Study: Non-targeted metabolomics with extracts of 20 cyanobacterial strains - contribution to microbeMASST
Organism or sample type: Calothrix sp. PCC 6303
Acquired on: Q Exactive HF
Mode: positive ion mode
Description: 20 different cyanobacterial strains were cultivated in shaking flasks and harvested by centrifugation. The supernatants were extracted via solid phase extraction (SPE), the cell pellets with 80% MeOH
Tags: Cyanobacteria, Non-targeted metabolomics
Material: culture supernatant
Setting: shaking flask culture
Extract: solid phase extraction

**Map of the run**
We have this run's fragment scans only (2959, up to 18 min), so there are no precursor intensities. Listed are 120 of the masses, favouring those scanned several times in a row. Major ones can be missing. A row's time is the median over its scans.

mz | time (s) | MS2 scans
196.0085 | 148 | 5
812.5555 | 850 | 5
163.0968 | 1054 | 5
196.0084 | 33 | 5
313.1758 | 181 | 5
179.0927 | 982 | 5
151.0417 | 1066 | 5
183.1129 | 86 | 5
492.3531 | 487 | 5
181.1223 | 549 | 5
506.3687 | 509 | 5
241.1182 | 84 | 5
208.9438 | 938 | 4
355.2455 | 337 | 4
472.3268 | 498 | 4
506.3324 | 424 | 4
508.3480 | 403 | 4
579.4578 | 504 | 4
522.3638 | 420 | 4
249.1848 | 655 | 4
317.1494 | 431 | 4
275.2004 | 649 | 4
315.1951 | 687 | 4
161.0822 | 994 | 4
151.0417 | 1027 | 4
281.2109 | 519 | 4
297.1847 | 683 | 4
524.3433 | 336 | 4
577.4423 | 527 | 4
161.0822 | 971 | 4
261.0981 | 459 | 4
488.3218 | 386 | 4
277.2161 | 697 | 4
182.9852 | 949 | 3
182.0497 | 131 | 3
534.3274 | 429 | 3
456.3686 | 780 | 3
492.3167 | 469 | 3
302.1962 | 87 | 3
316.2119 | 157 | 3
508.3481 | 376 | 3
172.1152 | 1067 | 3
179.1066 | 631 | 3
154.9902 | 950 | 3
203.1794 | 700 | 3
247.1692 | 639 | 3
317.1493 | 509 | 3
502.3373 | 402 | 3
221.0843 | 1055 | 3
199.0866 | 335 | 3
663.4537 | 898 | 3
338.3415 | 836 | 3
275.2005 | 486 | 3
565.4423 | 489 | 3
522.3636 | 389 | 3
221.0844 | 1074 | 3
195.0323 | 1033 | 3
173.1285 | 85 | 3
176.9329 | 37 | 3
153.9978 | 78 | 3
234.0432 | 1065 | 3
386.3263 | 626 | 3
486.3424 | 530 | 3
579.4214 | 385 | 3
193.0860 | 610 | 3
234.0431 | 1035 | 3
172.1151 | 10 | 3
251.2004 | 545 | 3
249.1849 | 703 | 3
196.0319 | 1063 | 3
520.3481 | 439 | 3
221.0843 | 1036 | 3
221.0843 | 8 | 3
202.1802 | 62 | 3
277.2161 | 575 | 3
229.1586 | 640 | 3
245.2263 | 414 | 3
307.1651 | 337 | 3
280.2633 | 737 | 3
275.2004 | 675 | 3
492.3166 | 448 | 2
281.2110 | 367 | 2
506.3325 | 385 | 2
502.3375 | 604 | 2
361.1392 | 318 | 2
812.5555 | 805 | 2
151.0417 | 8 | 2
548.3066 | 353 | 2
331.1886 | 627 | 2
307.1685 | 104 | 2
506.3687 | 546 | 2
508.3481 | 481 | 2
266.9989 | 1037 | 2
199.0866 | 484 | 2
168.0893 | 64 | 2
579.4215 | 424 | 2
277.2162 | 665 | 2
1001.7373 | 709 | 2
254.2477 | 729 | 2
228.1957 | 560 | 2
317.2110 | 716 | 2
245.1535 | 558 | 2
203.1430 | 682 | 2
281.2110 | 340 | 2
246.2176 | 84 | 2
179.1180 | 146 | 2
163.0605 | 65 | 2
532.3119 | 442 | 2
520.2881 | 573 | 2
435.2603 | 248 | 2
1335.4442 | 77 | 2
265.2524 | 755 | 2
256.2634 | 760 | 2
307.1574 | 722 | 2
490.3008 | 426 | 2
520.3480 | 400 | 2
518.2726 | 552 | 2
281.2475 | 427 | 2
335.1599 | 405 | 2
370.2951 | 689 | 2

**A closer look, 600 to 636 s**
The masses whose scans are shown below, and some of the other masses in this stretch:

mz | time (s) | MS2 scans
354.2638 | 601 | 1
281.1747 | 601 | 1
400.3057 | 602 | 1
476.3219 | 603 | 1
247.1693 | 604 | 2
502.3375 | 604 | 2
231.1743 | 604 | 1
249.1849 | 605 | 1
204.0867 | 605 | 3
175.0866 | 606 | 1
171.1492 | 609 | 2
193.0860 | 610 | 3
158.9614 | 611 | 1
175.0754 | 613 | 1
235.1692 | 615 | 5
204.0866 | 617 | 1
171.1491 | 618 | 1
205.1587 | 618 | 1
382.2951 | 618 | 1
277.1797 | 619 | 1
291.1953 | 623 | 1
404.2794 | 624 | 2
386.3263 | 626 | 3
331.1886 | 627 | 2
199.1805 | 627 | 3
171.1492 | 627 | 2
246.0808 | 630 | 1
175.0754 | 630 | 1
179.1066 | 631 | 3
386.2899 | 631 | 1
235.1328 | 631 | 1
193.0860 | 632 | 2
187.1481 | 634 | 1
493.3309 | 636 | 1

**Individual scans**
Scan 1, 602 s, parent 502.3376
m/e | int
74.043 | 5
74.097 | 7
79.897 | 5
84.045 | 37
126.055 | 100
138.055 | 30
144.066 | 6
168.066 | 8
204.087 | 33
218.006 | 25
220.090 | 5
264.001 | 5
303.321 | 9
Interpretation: Tentative composition C26H48NO8+. (p = 0.70).
Fragment ions: 218.006 = C7H6O8+•; 204.087 = C8H14NO5+; 168.066 = C8H10NO3+; 144.066 = C6H10NO3+; 138.055 = C7H8NO2+; 126.055 = C6H8NO2+; 84.045 = C4H6NO+; 74.097 = C4H12N+

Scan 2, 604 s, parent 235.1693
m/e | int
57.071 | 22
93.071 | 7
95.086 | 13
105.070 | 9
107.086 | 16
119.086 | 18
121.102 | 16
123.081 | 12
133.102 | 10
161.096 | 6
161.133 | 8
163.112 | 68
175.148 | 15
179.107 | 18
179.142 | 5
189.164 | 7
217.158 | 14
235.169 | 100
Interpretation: The ion is C15H23O2+. (p = 1.00).
Fragment ions: 235.169 = C15H23O2+ precursor; 217.158 = C15H21O+; 189.164 = C14H21+; 179.107 = C11H15O2+; 175.148 = C13H19+; 163.112 = C11H15O+; 161.133 = C12H17+; 161.096 = C11H13O+; 133.102 = C10H13+; 123.081 = C8H11O+; 121.102 = C9H13+; 119.086 = C9H11+; 107.086 = C8H11+; 105.070 = C8H9+; 95.086 = C7H11+; 93.071 = C7H9+; 57.071 = C4H9+

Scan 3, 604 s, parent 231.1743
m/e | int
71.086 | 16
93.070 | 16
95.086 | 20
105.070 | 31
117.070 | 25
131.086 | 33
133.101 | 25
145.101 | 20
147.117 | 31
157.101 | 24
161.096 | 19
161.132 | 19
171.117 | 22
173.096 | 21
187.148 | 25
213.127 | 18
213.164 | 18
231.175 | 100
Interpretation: The ion is C16H23O+. (p = 1.00).
Fragment ions: 231.175 = C16H23O+ precursor; 213.164 = C16H21+; 187.148 = C14H19+; 173.096 = C12H13O+; 171.117 = C13H15+; 161.132 = C12H17+; 161.096 = C11H13O+; 157.101 = C12H13+; 147.117 = C11H15+; 145.101 = C11H13+; 133.101 = C10H13+; 131.086 = C10H11+; 117.070 = C9H9+; 105.070 = C8H9+; 95.086 = C7H11+; 93.070 = C7H9+; 71.086 = C5H11+

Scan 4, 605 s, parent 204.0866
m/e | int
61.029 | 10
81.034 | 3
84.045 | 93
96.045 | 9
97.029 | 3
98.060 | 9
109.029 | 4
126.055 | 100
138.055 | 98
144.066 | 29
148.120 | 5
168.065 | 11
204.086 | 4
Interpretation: The ion is C8H14NO5+. (p = 1.00). Likely class: Organooxygen compounds.
Fragment ions: 204.086 = C8H14NO5+ precursor; 168.065 = C8H10NO3+; 144.066 = C6H10NO3+; 138.055 = C7H8NO2+; 126.055 = C6H8NO2+; 98.060 = C5H8NO+; 96.045 = C5H6NO+; 84.045 = C4H6NO+; 61.029 = C2H5O2+

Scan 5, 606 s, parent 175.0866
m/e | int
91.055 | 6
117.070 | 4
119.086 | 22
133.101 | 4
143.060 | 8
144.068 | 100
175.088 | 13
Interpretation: Likely formula C10H10N2O ([M+H]+, ion C10H11N2O+). (p = 0.78).
Fragment ions: 175.088 = C10H11N2O+ precursor; 144.068 = C9H8N2+•; 143.060 = C9H7N2+; 119.086 = C9H11+; 91.055 = C7H7+

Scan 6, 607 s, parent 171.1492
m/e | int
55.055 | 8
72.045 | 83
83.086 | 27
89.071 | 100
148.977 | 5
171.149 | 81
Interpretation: Likely formula C9H18N2O ([M+H]+, ion C9H19N2O+). (p = 0.91).
Structure candidates for C9H18N2O [M+H]+, most likely first: 0.28 3-Cyclohexyl-1,1-dimethylurea, CN(C)C(=O)NC1CCCCC1; 0.72 other
Fragment ions: 171.149 = C9H19N2O+ precursor; 89.071 = C3H9N2O+; 83.086 = C6H11+; 72.045 = C3H6NO+; 55.055 = C4H7+

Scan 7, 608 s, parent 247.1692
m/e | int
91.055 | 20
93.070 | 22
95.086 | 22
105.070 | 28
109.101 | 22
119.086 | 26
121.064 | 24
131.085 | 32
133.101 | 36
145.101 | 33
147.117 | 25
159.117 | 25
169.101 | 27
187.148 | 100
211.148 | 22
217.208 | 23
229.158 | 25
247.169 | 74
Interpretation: The ion is C16H23O2+. (p = 1.00).
Fragment ions: 247.169 = C16H23O2+ precursor; 211.148 = C16H19+; 187.148 = C14H19+; 169.101 = C13H13+; 159.117 = C12H15+; 147.117 = C11H15+; 145.101 = C11H13+; 133.101 = C10H13+; 131.085 = C10H11+; 121.064 = C8H9O+; 119.086 = C9H11+; 109.101 = C8H13+; 105.070 = C8H9+; 95.086 = C7H11+; 93.070 = C7H9+; 91.055 = C7H7+

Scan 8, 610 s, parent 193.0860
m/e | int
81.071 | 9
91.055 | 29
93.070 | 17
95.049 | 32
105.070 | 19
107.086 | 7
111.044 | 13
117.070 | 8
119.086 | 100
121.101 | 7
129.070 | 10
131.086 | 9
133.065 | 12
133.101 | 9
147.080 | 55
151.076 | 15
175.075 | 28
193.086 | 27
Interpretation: The ion is C11H13O3+. (p = 1.00).
Fragment ions: 193.086 = C11H13O3+ precursor; 175.075 = C11H11O2+; 151.076 = C9H11O2+; 147.080 = C10H11O+; 133.065 = C9H9O+; 131.086 = C10H11+; 129.070 = C10H9+; 121.101 = C9H13+; 119.086 = C9H11+; 117.070 = C9H9+; 111.044 = C6H7O2+; 107.086 = C8H11+; 105.070 = C8H9+; 95.049 = C6H7O+; 93.070 = C7H9+; 91.055 = C7H7+; 81.071 = C6H9+

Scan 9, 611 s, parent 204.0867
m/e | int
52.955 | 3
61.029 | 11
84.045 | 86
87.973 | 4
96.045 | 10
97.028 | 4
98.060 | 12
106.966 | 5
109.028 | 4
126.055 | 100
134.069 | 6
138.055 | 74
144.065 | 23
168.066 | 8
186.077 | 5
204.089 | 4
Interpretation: The ion is C8H14NO5+. (p = 1.00). Likely class: Organooxygen compounds.
Fragment ions: 204.089 = C8H14NO5+ precursor; 186.077 = C8H12NO4+; 168.066 = C8H10NO3+; 144.065 = C6H10NO3+; 138.055 = C7H8NO2+; 126.055 = C6H8NO2+; 98.060 = C5H8NO+; 97.028 = C5H5O2+; 96.045 = C5H6NO+; 84.045 = C4H6NO+; 61.029 = C2H5O2+

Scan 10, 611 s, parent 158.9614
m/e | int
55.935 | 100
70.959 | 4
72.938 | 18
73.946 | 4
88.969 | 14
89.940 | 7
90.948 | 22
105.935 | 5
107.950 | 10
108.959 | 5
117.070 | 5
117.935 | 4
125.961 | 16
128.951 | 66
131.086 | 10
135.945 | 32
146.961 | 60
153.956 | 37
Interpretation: Likely salt cluster ion. (p = 0.80)

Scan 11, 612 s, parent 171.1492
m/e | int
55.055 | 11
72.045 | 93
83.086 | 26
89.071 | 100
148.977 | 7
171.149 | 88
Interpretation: Likely formula C9H18N2O ([M+H]+, ion C9H19N2O+). (p = 0.91).
Structure candidates for C9H18N2O [M+H]+, most likely first: 0.28 3-Cyclohexyl-1,1-dimethylurea, CN(C)C(=O)NC1CCCCC1; 0.72 other
Fragment ions: 171.149 = C9H19N2O+ precursor; 89.071 = C3H9N2O+; 83.086 = C6H11+; 72.045 = C3H6NO+; 55.055 = C4H7+

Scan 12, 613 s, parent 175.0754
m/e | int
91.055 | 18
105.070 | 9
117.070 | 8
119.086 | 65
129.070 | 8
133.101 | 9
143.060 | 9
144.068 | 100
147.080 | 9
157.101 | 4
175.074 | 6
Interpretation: The ion is C11H11O2+. Much of the strong signal is not assigned to this ion.

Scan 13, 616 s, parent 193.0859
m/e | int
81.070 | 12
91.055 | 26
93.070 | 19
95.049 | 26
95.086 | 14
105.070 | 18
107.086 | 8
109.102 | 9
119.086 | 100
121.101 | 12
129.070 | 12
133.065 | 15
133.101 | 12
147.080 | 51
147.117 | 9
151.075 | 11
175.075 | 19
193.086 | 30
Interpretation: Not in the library, but it fragments like 7alpha-Hydroxydehydrocostus lactone (C=C1CCC2(O)C(=C)C(=O)OC2C2C(=C)CCC12) offset by -54.0470 = -C4H6. 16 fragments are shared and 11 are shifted. That gives C11H12O3 ([M+H]+). The link is tentative.
Fragment ions: 193.086 = C11H13O3+ precursor; 147.080 = C10H11O+; 133.065 = C9H9O+; 129.070 = C10H9+; 121.101 = C9H13+; 119.086 = C9H11+; 109.102 = C8H13+; 107.086 = C8H11+; 105.070 = C8H9+; 95.086 = C7H11+; 95.049 = C6H7O+; 93.070 = C7H9+; 91.055 = C7H7+; 81.070 = C6H9+

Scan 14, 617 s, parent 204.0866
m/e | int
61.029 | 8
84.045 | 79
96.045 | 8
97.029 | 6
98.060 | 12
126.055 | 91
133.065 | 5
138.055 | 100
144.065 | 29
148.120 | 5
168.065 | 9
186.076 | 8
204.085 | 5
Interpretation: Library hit: N-acetylglucosamine; C8H15NO6; [M+H-H2O]+; CC(O)=NC1C(O)OC(CO)C(O)C1O. Compound class: Organic oxygen compounds / Organooxygen compounds.
Fragment ions: 204.085 = C8H14NO5+ precursor; 186.076 = C8H12NO4+; 168.065 = C8H10NO3+; 144.065 = C6H10NO3+; 138.055 = C7H8NO2+; 126.055 = C6H8NO2+; 98.060 = C5H8NO+; 97.029 = C5H5O2+; 96.045 = C5H6NO+; 84.045 = C4H6NO+; 61.029 = C2H5O2+

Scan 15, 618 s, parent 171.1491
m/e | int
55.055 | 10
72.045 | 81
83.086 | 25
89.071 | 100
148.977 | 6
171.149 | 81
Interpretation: Likely formula C9H18N2O ([M+H]+, ion C9H19N2O+). (p = 0.90).
Structure candidates for C9H18N2O [M+H]+, most likely first: 0.28 3-Cyclohexyl-1,1-dimethylurea, CN(C)C(=O)NC1CCCCC1; 0.72 other
Fragment ions: 171.149 = C9H19N2O+ precursor; 89.071 = C3H9N2O+; 83.086 = C6H11+; 72.045 = C3H6NO+; 55.055 = C4H7+

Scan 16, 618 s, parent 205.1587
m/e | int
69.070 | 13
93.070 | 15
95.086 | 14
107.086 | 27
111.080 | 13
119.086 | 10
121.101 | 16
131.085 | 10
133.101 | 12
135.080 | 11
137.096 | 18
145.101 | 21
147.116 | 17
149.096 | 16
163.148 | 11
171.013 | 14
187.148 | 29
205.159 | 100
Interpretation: The ion is C14H21O+. (p = 1.00).
Fragment ions: 205.159 = C14H21O+ precursor; 187.148 = C14H19+; 163.148 = C12H19+; 149.096 = C10H13O+; 147.116 = C11H15+; 145.101 = C11H13+; 137.096 = C9H13O+; 135.080 = C9H11O+; 133.101 = C10H13+; 131.085 = C10H11+; 121.101 = C9H13+; 119.086 = C9H11+; 111.080 = C7H11O+; 107.086 = C8H11+; 95.086 = C7H11+; 93.070 = C7H9+; 69.070 = C5H9+

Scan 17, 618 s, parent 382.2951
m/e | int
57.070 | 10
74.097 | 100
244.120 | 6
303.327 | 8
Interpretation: The ion is C22H40NO4+. (p = 0.97).
Fragment ions: 74.097 = C4H12N+; 57.070 = C4H9+

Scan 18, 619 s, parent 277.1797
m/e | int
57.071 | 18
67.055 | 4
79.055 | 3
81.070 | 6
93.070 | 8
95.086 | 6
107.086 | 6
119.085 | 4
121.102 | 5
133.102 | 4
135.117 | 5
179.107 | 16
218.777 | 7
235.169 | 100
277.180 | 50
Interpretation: The ion is C17H25O3+. (p = 1.00).
Fragment ions: 277.180 = C17H25O3+ precursor; 235.169 = C15H23O2+; 179.107 = C11H15O2+; 135.117 = C10H15+; 121.102 = C9H13+; 107.086 = C8H11+; 95.086 = C7H11+; 93.070 = C7H9+; 81.070 = C6H9+; 67.055 = C5H7+; 57.071 = C4H9+

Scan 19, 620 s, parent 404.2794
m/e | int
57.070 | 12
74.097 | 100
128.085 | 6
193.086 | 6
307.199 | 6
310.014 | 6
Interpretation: The ion is C24H38NO4+. This ion alone may not settle the call. (p = 0.97).
Fragment ions: 193.086 = C11H13O3+; 74.097 = C4H12N+; 57.070 = C4H9+

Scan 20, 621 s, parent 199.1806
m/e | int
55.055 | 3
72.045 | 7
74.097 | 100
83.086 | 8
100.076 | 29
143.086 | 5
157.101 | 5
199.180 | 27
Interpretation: Likely formula C11H22N2O ([M+H]+, ion C11H23N2O+). (p = 0.95). Likely class: Organic carbonic acids and derivatives.
Structure candidates for C11H22N2O [M+H]+, most likely first: 0.20 3-cyclohexyl-1,1-diethylurea, CCN(CC)C(=O)NC1CCCCC1; 0.80 other
Fragment ions: 199.180 = C11H23N2O+ precursor; 100.076 = C5H10NO+; 83.086 = C6H11+; 74.097 = C4H12N+; 72.045 = C3H6NO+

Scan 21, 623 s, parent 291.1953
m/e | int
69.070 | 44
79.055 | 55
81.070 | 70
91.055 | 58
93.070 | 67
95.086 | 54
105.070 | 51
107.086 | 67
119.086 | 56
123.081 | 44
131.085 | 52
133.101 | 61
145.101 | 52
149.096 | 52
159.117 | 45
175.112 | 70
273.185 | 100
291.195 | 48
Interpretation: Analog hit: FA 18:4;O | [M+H-H2O]+ | delta +15.9949 | +O. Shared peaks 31, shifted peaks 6. That gives C18H27O3+. Suggests an extra oxygen (hydroxylated or oxidized form). The link is tentative.
Fragment ions: 291.195 = C18H27O3+ precursor; 273.185 = C18H25O2+; 175.112 = C12H15O+; 159.117 = C12H15+; 149.096 = C10H13O+; 145.101 = C11H13+; 133.101 = C10H13+; 131.085 = C10H11+; 123.081 = C8H11O+; 119.086 = C9H11+; 107.086 = C8H11+; 105.070 = C8H9+; 95.086 = C7H11+; 93.070 = C7H9+; 91.055 = C7H7+; 81.070 = C6H9+; 79.055 = C6H7+; 69.070 = C5H9+

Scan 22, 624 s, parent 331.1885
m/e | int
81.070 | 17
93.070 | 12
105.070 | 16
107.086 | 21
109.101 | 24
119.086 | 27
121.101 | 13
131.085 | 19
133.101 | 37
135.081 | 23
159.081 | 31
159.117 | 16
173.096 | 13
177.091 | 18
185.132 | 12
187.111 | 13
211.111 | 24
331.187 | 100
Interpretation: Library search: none. No formula scored well. Losses from the precursor: C6H10O4 to 185.132. Small ions: 173.096 C12H13O+, 135.081 C9H11O+, 133.101 C10H13+, 131.085 C10H11+, 121.101 C9H13+, 119.086 C9H11+, 109.101 C8H13+, 107.086 C8H11+, 105.070 C8H9+, 93.070 C7H9+, 81.070 C6H9+.

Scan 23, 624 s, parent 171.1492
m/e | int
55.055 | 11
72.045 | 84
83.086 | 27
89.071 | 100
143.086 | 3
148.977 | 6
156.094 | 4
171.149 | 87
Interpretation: Likely formula C9H18N2O ([M+H]+, ion C9H19N2O+). (p = 0.90).
Structure candidates for C9H18N2O [M+H]+, most likely first: 0.28 3-Cyclohexyl-1,1-dimethylurea, CN(C)C(=O)NC1CCCCC1; 0.72 other
Fragment ions: 171.149 = C9H19N2O+ precursor; 89.071 = C3H9N2O+; 83.086 = C6H11+; 72.045 = C3H6NO+; 55.055 = C4H7+

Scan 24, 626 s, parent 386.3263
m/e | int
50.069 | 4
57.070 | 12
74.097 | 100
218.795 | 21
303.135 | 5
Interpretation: The ion is C22H44NO4+. (p = 1.00).
Fragment ions: 74.097 = C4H12N+; 57.070 = C4H9+

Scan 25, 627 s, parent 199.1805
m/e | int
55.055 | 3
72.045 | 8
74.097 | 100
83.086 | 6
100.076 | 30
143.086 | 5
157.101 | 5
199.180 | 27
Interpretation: Likely formula C11H22N2O ([M+H]+, ion C11H23N2O+). (p = 0.95). Likely class: Organic carbonic acids and derivatives.
Structure candidates for C11H22N2O [M+H]+, most likely first: 0.20 3-cyclohexyl-1,1-diethylurea, CCN(CC)C(=O)NC1CCCCC1; 0.80 other
Fragment ions: 199.180 = C11H23N2O+ precursor; 100.076 = C5H10NO+; 83.086 = C6H11+; 74.097 = C4H12N+; 72.045 = C3H6NO+

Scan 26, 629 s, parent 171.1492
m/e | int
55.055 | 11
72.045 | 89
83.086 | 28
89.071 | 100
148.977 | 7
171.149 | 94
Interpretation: Likely formula C9H18N2O ([M+H]+, ion C9H19N2O+). (p = 0.90).
Structure candidates for C9H18N2O [M+H]+, most likely first: 0.28 3-Cyclohexyl-1,1-dimethylurea, CN(C)C(=O)NC1CCCCC1; 0.72 other
Fragment ions: 171.149 = C9H19N2O+ precursor; 89.071 = C3H9N2O+; 83.086 = C6H11+; 72.045 = C3H6NO+; 55.055 = C4H7+

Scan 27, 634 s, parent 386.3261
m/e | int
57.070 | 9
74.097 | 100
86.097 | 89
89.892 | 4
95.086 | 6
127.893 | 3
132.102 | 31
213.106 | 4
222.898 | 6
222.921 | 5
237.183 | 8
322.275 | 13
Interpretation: The ion is C22H44NO4+. (p = 0.99). Likely class: Carboxylic acids and derivatives.
Fragment ions: 322.275 = C20H36NO2+; 132.102 = C6H14NO2+; 95.086 = C7H11+; 86.097 = C5H12N+; 74.097 = C4H12N+; 57.070 = C4H9+

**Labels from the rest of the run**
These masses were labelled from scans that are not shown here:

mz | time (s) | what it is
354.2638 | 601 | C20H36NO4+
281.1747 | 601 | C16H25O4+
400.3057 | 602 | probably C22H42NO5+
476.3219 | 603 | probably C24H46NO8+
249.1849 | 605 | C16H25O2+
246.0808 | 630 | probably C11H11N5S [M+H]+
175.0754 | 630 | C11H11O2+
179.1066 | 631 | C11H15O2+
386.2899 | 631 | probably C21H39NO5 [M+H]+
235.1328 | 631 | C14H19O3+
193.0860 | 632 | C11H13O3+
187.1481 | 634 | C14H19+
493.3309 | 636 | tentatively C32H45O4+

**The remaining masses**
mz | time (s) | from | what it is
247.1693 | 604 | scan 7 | C16H23O2+
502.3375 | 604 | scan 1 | tentatively C26H48NO8+
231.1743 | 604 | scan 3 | C16H23O+
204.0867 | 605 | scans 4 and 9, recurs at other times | C8H14NO5+ (perhaps background, or a peak's tail)
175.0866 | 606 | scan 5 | probably C10H10N2O [M+H]+
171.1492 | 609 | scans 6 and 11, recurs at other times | probably C9H18N2O [M+H]+ (perhaps background, or a peak's tail)
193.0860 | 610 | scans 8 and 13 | probably C11H12O3 [M+H]+
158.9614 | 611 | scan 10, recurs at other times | probably a salt cluster ion (perhaps background, or a peak's tail)
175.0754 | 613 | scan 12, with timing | probably [M+H-H2O]+ of the molecule that gives 193.0860 (C11H12O3)
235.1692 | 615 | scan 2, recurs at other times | C15H23O2+ (perhaps background, or a peak's tail)
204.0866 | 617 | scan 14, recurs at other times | putatively N-acetylglucosamine, C8H15NO6 [M+H-H2O]+ (perhaps background, or a peak's tail)
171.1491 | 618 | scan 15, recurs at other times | probably C9H18N2O [M+H]+ (perhaps background, or a peak's tail)
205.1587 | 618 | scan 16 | C14H21O+
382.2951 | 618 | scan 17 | C22H40NO4+
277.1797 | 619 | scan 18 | C17H25O3+
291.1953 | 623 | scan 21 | C18H27O3+
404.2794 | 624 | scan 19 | probably C24H38NO4+
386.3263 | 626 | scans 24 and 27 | C22H44NO4+
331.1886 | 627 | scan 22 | unknown
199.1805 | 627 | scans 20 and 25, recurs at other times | probably C11H22N2O [M+H]+ (perhaps background, or a peak's tail)
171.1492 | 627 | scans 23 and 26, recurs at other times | probably C9H18N2O [M+H]+ (perhaps background, or a peak's tail)

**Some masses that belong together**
- At 610 s, 2 masses probably come from one molecule, C11H12O3: 193.0860 [M+H]+ and 175.0754 [M+H-H2O]+.